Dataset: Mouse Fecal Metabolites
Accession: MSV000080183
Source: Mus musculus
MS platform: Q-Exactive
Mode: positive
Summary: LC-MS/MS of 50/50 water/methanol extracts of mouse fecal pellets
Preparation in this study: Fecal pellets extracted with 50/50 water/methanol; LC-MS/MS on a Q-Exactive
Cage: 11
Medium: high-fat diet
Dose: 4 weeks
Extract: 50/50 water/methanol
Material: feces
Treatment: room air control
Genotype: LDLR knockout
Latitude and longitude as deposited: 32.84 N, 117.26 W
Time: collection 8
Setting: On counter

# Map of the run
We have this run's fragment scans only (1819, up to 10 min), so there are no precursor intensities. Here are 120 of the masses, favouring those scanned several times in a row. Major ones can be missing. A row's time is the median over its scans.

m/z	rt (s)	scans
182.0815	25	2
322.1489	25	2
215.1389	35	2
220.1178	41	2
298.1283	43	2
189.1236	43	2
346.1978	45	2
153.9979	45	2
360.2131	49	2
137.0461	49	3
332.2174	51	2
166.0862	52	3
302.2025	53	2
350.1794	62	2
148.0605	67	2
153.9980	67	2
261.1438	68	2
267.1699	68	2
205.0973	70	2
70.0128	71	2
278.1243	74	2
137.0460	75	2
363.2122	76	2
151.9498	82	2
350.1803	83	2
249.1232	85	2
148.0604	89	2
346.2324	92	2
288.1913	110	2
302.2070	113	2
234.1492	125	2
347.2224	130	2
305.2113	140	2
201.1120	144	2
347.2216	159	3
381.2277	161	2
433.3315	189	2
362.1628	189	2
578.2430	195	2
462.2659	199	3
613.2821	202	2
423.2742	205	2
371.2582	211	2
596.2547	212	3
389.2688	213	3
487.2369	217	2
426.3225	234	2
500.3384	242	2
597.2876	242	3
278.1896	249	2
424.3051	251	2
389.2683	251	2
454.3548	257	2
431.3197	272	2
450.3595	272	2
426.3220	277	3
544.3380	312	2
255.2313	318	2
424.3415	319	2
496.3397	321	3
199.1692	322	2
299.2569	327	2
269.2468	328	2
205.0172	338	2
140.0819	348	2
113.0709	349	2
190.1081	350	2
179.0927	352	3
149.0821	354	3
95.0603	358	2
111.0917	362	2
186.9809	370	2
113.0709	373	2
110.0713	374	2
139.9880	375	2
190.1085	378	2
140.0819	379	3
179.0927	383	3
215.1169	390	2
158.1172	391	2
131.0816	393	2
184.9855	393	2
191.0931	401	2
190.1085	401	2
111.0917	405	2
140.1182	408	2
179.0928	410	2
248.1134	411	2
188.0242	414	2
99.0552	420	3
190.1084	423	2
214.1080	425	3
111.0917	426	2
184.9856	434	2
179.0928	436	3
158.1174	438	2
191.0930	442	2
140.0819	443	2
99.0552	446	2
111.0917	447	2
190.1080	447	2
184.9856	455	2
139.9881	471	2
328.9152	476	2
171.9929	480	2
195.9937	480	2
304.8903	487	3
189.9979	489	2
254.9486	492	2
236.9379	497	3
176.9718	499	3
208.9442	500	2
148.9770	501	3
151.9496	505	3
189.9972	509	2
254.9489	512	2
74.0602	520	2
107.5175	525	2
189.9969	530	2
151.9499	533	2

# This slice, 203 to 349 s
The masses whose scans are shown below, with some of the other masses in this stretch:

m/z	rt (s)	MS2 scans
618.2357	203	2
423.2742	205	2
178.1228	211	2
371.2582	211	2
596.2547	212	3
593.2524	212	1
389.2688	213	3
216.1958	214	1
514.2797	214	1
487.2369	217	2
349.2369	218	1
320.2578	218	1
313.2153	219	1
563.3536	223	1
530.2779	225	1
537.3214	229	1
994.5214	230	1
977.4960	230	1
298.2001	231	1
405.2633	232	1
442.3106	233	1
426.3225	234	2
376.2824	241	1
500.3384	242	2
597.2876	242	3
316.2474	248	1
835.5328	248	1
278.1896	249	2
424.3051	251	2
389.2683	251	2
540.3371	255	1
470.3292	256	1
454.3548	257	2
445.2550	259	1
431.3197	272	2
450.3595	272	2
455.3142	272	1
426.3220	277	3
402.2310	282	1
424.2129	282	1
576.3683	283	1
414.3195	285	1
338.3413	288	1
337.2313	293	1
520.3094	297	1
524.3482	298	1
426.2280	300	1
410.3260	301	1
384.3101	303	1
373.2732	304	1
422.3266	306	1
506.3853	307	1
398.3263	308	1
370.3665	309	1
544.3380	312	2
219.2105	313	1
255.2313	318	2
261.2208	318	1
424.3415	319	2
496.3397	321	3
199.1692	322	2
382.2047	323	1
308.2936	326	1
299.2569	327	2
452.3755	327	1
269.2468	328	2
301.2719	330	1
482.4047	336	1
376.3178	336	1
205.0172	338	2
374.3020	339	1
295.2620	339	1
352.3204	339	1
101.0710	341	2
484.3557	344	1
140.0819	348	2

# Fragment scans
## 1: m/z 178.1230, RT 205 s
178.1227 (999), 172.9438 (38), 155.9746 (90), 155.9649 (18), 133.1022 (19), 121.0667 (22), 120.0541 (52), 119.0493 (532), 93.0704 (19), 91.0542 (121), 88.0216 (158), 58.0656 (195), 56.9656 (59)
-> Ion C11H16NO+, likely [M+H]+ of C11H15NO; structure open. A better scan would help confirm this. Estimated probability 0.91.
Fragment ions: 58.0656 C3H8N+ loss of C8H8O; 91.0542 C7H7+ loss of C4H9NO; 119.0493 C8H7O+ loss of C3H9N; 178.1227 C11H16NO+ (precursor)

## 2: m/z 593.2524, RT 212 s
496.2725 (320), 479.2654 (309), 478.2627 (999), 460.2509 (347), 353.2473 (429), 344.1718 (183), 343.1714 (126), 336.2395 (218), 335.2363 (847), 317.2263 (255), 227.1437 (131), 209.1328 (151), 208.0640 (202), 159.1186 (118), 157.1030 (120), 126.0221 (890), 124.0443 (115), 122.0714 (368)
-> Not annotated.

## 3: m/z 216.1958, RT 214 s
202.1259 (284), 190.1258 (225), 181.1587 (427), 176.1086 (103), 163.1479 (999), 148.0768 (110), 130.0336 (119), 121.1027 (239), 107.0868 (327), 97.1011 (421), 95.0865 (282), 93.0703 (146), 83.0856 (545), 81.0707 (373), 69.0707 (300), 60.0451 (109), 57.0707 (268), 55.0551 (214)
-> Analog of 12-Hydroxy lauric acid (O=C(O)CCCCCCCCCCCO); mass difference -0.9840, +HN -O. Likely C12H25NO2, observed as [M+H]+. Probably O replaced by NH (such as acid to amide); the site is not known. The link is tentative.
Fragment ions: 55.0551 C4H7+ loss of C8H19NO2; 57.0707 C4H9+ loss of C8H17NO2; 69.0707 C5H9+ loss of C7H17NO2; 81.0707 C6H9+; 83.0856 C6H11+ loss of C6H15NO2; 93.0703 C7H9+; 95.0865 C7H11+; 97.1011 C7H13+ loss of C5H13NO2; 163.1479 C12H19+ loss of 2 H2O + NH3; 181.1587 C12H21O+ loss of H2O + NH3

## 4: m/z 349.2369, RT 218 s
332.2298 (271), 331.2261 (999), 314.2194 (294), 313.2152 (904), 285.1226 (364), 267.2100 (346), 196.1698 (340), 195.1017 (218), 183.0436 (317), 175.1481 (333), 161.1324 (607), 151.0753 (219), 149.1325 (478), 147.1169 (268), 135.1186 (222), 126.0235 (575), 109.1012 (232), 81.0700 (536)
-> Ion formula C21H33O4+; adduct and structure open. Estimated probability 1.00.
Fragment ions: 81.0700 C6H9+; 109.1012 C8H13+; 147.1169 C11H15+; 149.1325 C11H17+; 151.0753 C9H11O2+ loss of C12H22O2; 161.1324 C12H17+ loss of C9H16O4; 175.1481 C13H19+ loss of C8H14O4; 195.1017 C11H15O3+ loss of C10H18O; 267.2100 C20H27+; 313.2152 C21H29O2+ loss of 2 H2O; 331.2261 C21H31O3+ loss of H2O

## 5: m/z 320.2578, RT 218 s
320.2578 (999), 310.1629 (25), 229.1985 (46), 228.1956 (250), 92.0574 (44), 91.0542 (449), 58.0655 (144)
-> Ion C20H34NO2+, likely [M]+ of C20H34NO2; structure open. Estimated probability 0.92. Class: Benzene and substituted derivatives.
Chance of each structure for C20H34NO2 [M]+: 0.17 C[N+](C)(CCCCCCCCCCC(=O)O)Cc1ccccc1 (in silico); 0.83 none of these
Fragment ions: 58.0655 C3H8N+; 91.0542 C7H7+; 228.1956 C13H26NO2+ loss of C7H8; 320.2578 C20H34NO2+ (precursor)

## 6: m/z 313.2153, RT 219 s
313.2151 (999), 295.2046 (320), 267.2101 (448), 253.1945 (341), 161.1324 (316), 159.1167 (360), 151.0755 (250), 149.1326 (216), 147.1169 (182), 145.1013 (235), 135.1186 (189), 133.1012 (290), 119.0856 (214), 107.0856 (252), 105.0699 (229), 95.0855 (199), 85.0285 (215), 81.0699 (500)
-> Ion formula C21H29O2+; adduct and structure open. Estimated probability 0.99.
Fragment ions: 81.0699 C6H9+; 85.0285 C4H5O2+; 95.0855 C7H11+; 105.0699 C8H9+; 107.0856 C8H11+; 119.0856 C9H11+ loss of C12H18O2; 133.1012 C10H13+ loss of C11H16O2; 145.1013 C11H13+ loss of C10H16O2; 147.1169 C11H15+ loss of C10H14O2; 149.1326 C11H17+ loss of C10H12O2; 151.0755 C9H11O2+ loss of C12H18; 159.1167 C12H15+ loss of C9H14O2; 161.1324 C12H17+ loss of C9H12O2; 253.1945 C19H25+ loss of C2H4O2; 267.2101 C20H27+ loss of CH2O2; 295.2046 C21H27O+ loss of H2O; 313.2151 C21H29O2+ (precursor)

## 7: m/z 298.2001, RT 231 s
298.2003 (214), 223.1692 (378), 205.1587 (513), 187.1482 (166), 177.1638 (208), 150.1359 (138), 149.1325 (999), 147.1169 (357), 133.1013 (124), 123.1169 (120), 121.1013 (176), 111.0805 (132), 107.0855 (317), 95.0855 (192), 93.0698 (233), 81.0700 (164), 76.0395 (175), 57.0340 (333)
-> Ion formula C16H28NO4+; adduct and structure open. Estimated probability 1.00.
Fragment ions: 57.0340 C3H5O+; 76.0395 C2H6NO2+; 81.0700 C6H9+; 93.0698 C7H9+; 95.0855 C7H11+; 107.0855 C8H11+ loss of C8H17NO4; 111.0805 C7H11O+ loss of C9H17NO3; 121.1013 C9H13+ loss of C7H15NO4; 123.1169 C9H15+ loss of C7H13NO4; 133.1013 C10H13+ loss of C6H15NO4; 147.1169 C11H15+ loss of C5H13NO4; 149.1325 C11H17+ loss of C5H11NO4; 177.1638 C13H21+ loss of C3H7NO4; 187.1482 C14H19+; 205.1587 C14H21O+ loss of C2H7NO3; 223.1692 C14H23O2+ loss of C2H5NO2; 298.2003 C16H28NO4+ (precursor)

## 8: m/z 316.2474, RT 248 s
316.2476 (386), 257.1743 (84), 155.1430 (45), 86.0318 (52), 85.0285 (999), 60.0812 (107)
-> Lipid CAR 10:0 (C17H33NO4, [M+H]+), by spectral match. Branching and the place of the chain on the backbone are not determined. (acylcarnitine).
Fragment ions: 60.0812 C3H10N+; 85.0285 C4H5O2+; 155.1430 C10H19O+ loss of C7H15NO3; 257.1743 C14H25O4+ loss of C3H9N; 316.2476 C17H34NO4+ (precursor)

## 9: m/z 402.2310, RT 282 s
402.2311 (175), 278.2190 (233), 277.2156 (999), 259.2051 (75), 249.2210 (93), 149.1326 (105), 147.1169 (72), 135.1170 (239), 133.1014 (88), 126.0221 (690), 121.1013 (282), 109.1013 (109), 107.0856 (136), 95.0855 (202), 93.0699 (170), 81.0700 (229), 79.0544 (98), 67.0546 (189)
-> Tentatively the lipid FA 18:3;O amide of taurine (C20H35NO5S, [M+H]+). Estimated probability 0.62.
Fragment ions: 67.0546 C5H7+; 79.0544 C6H7+; 81.0700 C6H9+; 93.0699 C7H9+; 95.0855 C7H11+; 107.0856 C8H11+; 109.1013 C8H13+; 121.1013 C9H13+; 126.0221 C2H8NO3S+; 133.1014 C10H13+; 135.1170 C10H15+; 147.1169 C11H15+; 149.1326 C11H17+; 249.2210 C17H29O+ loss of C3H7NO4S; 259.2051 C18H27O+; 277.2156 C18H29O2+ loss of C2H7NO3S; 402.2311 C20H36NO5S+ (precursor)

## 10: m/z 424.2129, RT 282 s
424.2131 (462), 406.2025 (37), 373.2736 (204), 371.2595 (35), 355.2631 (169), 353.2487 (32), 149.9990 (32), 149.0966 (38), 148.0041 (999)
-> Elutes with scan 9, and together they fit one molecule, C20H35NO5S, as [M+H]+ there and [M+Na]+ here. The ion is then C20H35NNaO5S+.
Fragment ions: 148.0041 C2H7NNaO3S+; 424.2131 C20H35NNaO5S+ (precursor)

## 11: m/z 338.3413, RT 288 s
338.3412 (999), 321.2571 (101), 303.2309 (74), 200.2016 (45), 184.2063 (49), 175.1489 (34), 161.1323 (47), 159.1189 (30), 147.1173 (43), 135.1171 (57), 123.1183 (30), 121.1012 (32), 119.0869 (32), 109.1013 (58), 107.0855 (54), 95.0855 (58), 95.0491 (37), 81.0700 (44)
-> By mass alone: 135.1171 C10H15+, 121.1012 C9H13+, 109.1013 C8H13+, 107.0855 C8H11+, 95.0855 C7H11+, 81.0700 C6H9+.

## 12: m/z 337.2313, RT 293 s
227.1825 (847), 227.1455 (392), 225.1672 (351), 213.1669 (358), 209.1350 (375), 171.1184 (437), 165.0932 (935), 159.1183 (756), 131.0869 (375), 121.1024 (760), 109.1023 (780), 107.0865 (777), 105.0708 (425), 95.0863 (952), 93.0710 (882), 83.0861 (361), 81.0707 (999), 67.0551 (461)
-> By mass alone: 107.0865 C8H11+, 105.0708 C8H9+, 95.0863 C7H11+, 83.0861 C6H11+, 81.0707 C6H9+, 67.0551 C5H7+.

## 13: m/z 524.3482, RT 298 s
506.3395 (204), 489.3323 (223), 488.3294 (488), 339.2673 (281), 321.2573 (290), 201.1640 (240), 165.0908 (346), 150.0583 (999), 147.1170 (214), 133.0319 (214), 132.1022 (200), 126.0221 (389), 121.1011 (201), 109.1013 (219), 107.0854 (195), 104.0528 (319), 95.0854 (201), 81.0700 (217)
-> Precursor loses H2O to 506.3395, 2 H2O to 488.3294. By mass alone: 147.1170 C11H15+, 132.1022 C6H14NO2+, 121.1011 C9H13+, 109.1013 C8H13+, 107.0854 C8H11+, 95.0854 C7H11+, 81.0700 C6H9+.

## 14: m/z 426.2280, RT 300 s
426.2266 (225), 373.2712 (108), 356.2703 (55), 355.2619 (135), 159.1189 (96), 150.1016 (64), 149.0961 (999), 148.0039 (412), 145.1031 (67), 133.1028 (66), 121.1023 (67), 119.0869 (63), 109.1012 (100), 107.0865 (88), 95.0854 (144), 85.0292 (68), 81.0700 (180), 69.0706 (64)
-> By mass alone: 109.1012 C8H13+, 95.0854 C7H11+, 85.0292 C4H5O2+, 81.0700 C6H9+, 69.0706 C5H9+.

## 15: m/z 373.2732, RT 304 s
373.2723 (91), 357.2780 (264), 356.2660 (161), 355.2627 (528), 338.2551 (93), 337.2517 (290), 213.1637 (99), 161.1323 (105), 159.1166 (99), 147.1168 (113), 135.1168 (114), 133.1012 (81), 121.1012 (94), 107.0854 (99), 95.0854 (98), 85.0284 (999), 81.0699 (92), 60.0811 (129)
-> Ion formula C24H37O3+; adduct and structure open. Estimated probability 0.99. Class: Steroids and steroid derivatives. May be an in-source fragment.
Fragment ions: 81.0699 C6H9+; 85.0284 C4H5O2+; 95.0854 C7H11+; 107.0854 C8H11+; 121.1012 C9H13+; 133.1012 C10H13+; 135.1168 C10H15+; 147.1168 C11H15+; 159.1166 C12H15+; 161.1323 C12H17+; 213.1637 C16H21+ loss of C8H16O3; 337.2517 C24H33O+ loss of 2 H2O; 355.2627 C24H35O2+ loss of H2O; 373.2723 C24H37O3+ (precursor)

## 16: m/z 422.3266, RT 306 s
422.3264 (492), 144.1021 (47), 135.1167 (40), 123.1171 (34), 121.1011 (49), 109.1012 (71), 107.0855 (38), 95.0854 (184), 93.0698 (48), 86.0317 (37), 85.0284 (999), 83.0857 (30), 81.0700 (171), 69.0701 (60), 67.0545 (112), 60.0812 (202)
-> acylcarnitine; CAR 18:3; C25H43NO4; [M+H]+.
Fragment ions: 60.0812 C3H10N+; 67.0545 C5H7+; 69.0701 C5H9+; 81.0700 C6H9+; 85.0284 C4H5O2+; 93.0698 C7H9+; 95.0854 C7H11+; 109.1012 C8H13+; 121.1011 C9H13+; 135.1167 C10H15+; 144.1021 C7H14NO2+; 422.3264 C25H44NO4+ (precursor)

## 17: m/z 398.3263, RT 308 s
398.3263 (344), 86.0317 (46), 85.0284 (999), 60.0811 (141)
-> Ion formula C23H44NO4+; adduct and structure open. Estimated probability 1.00. Class: Fatty Acyls.
Fragment ions: 60.0811 C3H10N+; 85.0284 C4H5O2+; 398.3263 C23H44NO4+ (precursor)

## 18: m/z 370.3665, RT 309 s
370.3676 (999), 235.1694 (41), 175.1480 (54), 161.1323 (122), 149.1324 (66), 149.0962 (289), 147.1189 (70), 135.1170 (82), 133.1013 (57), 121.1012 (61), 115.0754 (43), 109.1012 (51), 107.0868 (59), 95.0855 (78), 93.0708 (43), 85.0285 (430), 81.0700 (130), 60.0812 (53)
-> By mass alone: 161.1323 C12H17+, 149.1324 C11H17+, 135.1170 C10H15+, 133.1013 C10H13+, 121.1012 C9H13+, 109.1012 C8H13+, 95.0855 C7H11+, 93.0708 C7H9+, 85.0285 C4H5O2+, 81.0700 C6H9+, 60.0812 C3H10N+. Commonly read as 85.0285 (the acylcarnitine marker), though other structures fit. Candidate ion formulas, none certain: C23H48NO2+, score 0.44.

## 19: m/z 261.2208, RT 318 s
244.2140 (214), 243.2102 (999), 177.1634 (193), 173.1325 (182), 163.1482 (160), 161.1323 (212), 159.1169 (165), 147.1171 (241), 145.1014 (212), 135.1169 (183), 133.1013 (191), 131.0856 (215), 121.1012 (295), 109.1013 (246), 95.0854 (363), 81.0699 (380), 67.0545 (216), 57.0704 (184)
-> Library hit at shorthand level: FA 18:3 | C18H30O2 | [M+H-H2O]+. Compound class: fatty acid.
Fragment ions: 57.0704 C4H9+; 67.0545 C5H7+ loss of C13H22O; 81.0699 C6H9+ loss of C12H20O; 95.0854 C7H11+ loss of C11H18O; 109.1013 C8H13+ loss of C10H16O; 121.1012 C9H13+ loss of C9H16O; 131.0856 C10H11+ loss of C8H18O; 133.1013 C10H13+ loss of C8H16O; 135.1169 C10H15+ loss of C8H14O; 145.1014 C11H13+ loss of C7H16O; 147.1171 C11H15+ loss of C7H14O; 159.1169 C12H15+ loss of C6H14O; 161.1323 C12H17+ loss of C6H12O; 163.1482 C12H19+ loss of C6H10O; 173.1325 C13H17+ loss of C5H12O; 177.1634 C13H21+ loss of C5H8O; 243.2102 C18H27+ loss of H2O

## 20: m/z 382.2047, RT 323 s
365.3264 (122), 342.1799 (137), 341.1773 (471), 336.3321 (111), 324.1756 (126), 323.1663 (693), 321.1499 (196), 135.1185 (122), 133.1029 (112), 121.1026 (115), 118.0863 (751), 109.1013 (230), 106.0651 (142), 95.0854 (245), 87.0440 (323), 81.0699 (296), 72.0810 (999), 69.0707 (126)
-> Candidate ion formulas, none certain: C20H32NO4S+, score 0.72. The first would be C20H31NO4S as [M+H]+. Under C20H32NO4S+: fragments: 341.1773 C18H29O4S+, 323.1663 C18H27O3S+, 321.1499 C18H25O3S+, 118.0863 C5H12NO2+, 109.1013 C8H13+, 106.0651 C7H8N+, 95.0854 C7H11+, 87.0440 C4H7O2+, 81.0699 C6H9+, 72.0810 C4H10N+, 69.0707 C5H9+.

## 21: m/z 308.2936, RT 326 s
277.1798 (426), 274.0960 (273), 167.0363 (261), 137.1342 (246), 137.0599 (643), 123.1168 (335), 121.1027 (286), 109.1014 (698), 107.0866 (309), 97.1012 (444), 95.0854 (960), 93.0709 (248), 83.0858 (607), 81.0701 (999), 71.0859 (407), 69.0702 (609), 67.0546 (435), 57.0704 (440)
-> Ion formula C20H38NO+; adduct and structure open. Estimated probability 0.99.
Fragment ions: 57.0704 C4H9+; 67.0546 C5H7+; 69.0702 C5H9+; 71.0859 C5H11+; 81.0701 C6H9+; 83.0858 C6H11+; 95.0854 C7H11+; 97.1012 C7H13+; 109.1014 C8H13+ loss of C12H25NO; 123.1168 C9H15+ loss of C11H23NO

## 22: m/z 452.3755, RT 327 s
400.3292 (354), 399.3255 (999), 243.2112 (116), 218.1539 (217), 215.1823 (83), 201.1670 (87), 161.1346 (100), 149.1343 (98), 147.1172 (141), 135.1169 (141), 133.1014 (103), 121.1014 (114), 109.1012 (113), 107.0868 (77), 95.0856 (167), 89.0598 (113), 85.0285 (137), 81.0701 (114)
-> Ion formula C27H50NO4+; adduct and structure open. Estimated probability 0.98. Class: Steroids and steroid derivatives.
Fragment ions: 81.0701 C6H9+; 85.0285 C4H5O2+; 95.0856 C7H11+; 109.1012 C8H13+; 121.1014 C9H13+; 133.1014 C10H13+; 135.1169 C10H15+; 147.1172 C11H15+; 218.1539 C14H20NO+; 243.2112 C18H27+; 399.3255 C27H43O2+ loss of 2 H2O + NH3

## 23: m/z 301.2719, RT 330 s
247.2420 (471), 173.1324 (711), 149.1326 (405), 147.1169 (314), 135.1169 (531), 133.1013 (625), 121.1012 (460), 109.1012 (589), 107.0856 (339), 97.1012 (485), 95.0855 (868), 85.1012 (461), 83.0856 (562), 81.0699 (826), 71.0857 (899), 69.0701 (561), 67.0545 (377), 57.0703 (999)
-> Level 3: related to FA 18:2;O, with +H4 (+4.0313 Da). Likely C18H36O3, observed as [M+H]+. Reads as four more hydrogens. The scaffold is a hypothesis.
Fragment ions: 57.0703 C4H9+; 67.0545 C5H7+; 69.0701 C5H9+; 71.0857 C5H11+; 81.0699 C6H9+; 83.0856 C6H11+; 85.1012 C6H13+; 95.0855 C7H11+; 97.1012 C7H13+; 107.0856 C8H11+; 109.1012 C8H13+; 121.1012 C9H13+; 133.1013 C10H13+; 135.1169 C10H15+; 147.1169 C11H15+; 149.1326 C11H17+; 247.2420 C18H31+ loss of 3 H2O

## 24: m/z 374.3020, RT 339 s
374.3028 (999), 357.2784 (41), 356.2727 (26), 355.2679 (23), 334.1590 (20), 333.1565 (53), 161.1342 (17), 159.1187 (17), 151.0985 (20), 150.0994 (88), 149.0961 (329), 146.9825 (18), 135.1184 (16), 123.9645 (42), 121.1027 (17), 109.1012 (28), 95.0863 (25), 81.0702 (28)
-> Ion formula C22H41NNaO2+; adduct and structure open. Another ion of the same compound would help confirm this. Estimated probability 0.98.
Fragment ions: 81.0702 C6H9+; 95.0863 C7H11+; 109.1012 C8H13+; 149.0961 C10H13O+; 357.2784 C22H38NaO2+ loss of NH3; 374.3028 C22H41NNaO2+ (precursor)

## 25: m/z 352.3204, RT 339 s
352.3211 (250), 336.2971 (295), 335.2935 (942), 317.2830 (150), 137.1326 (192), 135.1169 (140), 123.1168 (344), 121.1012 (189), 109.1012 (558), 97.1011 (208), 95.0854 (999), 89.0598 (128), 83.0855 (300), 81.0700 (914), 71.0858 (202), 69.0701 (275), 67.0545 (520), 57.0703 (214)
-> Tentatively the lipid FA 22:3 (C22H38O2, [M+NH4]+). Estimated probability 0.52.
Fragment ions: 57.0703 C4H9+; 67.0545 C5H7+; 69.0701 C5H9+; 71.0858 C5H11+; 81.0700 C6H9+; 83.0855 C6H11+; 95.0854 C7H11+; 97.1011 C7H13+; 109.1012 C8H13+; 121.1012 C9H13+; 123.1168 C9H15+; 135.1169 C10H15+; 137.1326 C10H17+; 317.2830 C22H37O+ loss of H2O + NH3; 335.2935 C22H39O2+ loss of NH3; 352.3211 C22H42NO2+ (precursor)

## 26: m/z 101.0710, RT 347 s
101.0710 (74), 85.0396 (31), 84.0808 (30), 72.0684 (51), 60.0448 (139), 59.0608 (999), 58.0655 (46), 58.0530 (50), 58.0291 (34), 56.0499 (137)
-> Ion C4H9N2O+, likely [M+H]+ of C4H8N2O; structure open. Estimated probability 0.81.
Fragment ions: 56.0499 C3H6N+ loss of CH3NO; 58.0655 C3H8N+ loss of HNCO; 59.0608 C2H7N2+ loss of C2H2O; 60.0448 C2H6NO+ loss of C2H3N; 101.0710 C4H9N2O+ (precursor)

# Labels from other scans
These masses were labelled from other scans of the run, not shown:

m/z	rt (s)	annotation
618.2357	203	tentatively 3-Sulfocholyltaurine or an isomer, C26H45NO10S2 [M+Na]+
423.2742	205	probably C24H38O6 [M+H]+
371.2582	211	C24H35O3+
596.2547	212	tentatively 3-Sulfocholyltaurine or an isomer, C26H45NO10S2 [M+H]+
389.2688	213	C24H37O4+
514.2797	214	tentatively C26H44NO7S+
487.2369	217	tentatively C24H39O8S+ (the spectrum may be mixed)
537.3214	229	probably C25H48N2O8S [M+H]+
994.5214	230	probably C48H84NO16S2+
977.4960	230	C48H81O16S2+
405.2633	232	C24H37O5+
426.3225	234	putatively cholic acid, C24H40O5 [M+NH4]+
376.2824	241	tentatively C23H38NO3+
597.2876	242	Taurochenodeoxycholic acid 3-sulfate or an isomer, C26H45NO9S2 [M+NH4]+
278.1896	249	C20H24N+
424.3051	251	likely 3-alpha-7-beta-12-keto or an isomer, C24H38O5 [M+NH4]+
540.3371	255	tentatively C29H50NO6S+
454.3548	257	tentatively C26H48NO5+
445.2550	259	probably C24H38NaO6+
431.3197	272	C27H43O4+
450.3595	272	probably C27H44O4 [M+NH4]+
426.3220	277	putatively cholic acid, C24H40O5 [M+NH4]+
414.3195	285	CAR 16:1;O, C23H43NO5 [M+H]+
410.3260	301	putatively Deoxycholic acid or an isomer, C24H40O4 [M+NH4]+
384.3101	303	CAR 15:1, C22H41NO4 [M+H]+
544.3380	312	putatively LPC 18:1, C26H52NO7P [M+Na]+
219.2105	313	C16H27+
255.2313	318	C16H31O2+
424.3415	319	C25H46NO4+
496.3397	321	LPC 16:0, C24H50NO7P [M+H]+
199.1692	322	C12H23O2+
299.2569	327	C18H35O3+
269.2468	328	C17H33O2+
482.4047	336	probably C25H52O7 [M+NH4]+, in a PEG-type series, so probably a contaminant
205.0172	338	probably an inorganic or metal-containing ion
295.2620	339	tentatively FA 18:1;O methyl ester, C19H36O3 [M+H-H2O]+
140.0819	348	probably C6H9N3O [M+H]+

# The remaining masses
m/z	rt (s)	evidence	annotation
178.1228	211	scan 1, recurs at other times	probably C11H15NO [M+H]+ (perhaps background, or a peak's tail)
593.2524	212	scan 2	unknown
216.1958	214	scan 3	probably C12H25NO2 [M+H]+
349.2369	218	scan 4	C21H33O4+
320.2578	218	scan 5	probably C20H34NO2 [M]+
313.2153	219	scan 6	C21H29O2+
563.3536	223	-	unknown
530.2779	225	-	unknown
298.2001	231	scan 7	C16H28NO4+
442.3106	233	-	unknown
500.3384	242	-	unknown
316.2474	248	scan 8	putatively CAR 10:0, C17H33NO4 [M+H]+
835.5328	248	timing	probably [2M+Na]+ of the molecule that gives 424.3051 (likely 3-alpha-7-beta-12-keto or an isomer)
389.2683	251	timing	probably [M+H-H2O]+ of the molecule that gives 424.3051 (likely 3-alpha-7-beta-12-keto or an isomer)
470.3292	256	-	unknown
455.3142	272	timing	probably [M+Na]+ of the molecule that gives 450.3595 (C27H44O4)
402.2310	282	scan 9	tentatively FA 18:3;O amide of taurine, C20H35NO5S [M+H]+
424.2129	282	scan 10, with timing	probably [M+Na]+ of the molecule that gives 402.2310 (tentatively FA 18:3;O amide of taurine)
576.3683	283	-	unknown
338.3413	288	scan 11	unknown
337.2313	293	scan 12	unknown
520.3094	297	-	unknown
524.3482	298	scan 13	unknown
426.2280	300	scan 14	unknown
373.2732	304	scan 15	C24H37O3+
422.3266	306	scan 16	CAR 18:3, C25H43NO4 [M+H]+
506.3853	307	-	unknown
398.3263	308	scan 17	C23H44NO4+
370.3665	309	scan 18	unknown
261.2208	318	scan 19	putatively FA 18:3, C18H30O2 [M+H-H2O]+
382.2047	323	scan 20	unknown
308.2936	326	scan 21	C20H38NO+
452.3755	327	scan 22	C27H50NO4+
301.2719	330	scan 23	probably C18H36O3 [M+H]+
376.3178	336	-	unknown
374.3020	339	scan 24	probably C22H41NNaO2+
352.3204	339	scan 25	tentatively FA 22:3, C22H38O2 [M+NH4]+
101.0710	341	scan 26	probably C4H8N2O [M+H]+
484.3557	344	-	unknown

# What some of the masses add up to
- At 251 s, 3 masses probably come from one molecule, likely 3-alpha-7-beta-12-keto or an isomer (C24H38O5): 424.3051 [M+NH4]+, 389.2683 [M+H-H2O]+ and 835.5328 [2M+Na]+.
- At 272 s, 2 masses probably come from one molecule, C27H44O4: 450.3595 [M+NH4]+ and 455.3142 [M+Na]+.
- At 282 s, 2 masses probably come from one molecule, tentatively FA 18:3;O amide of taurine (C20H35NO5S): 402.2310 [M+H]+ and 424.2129 [M+Na]+.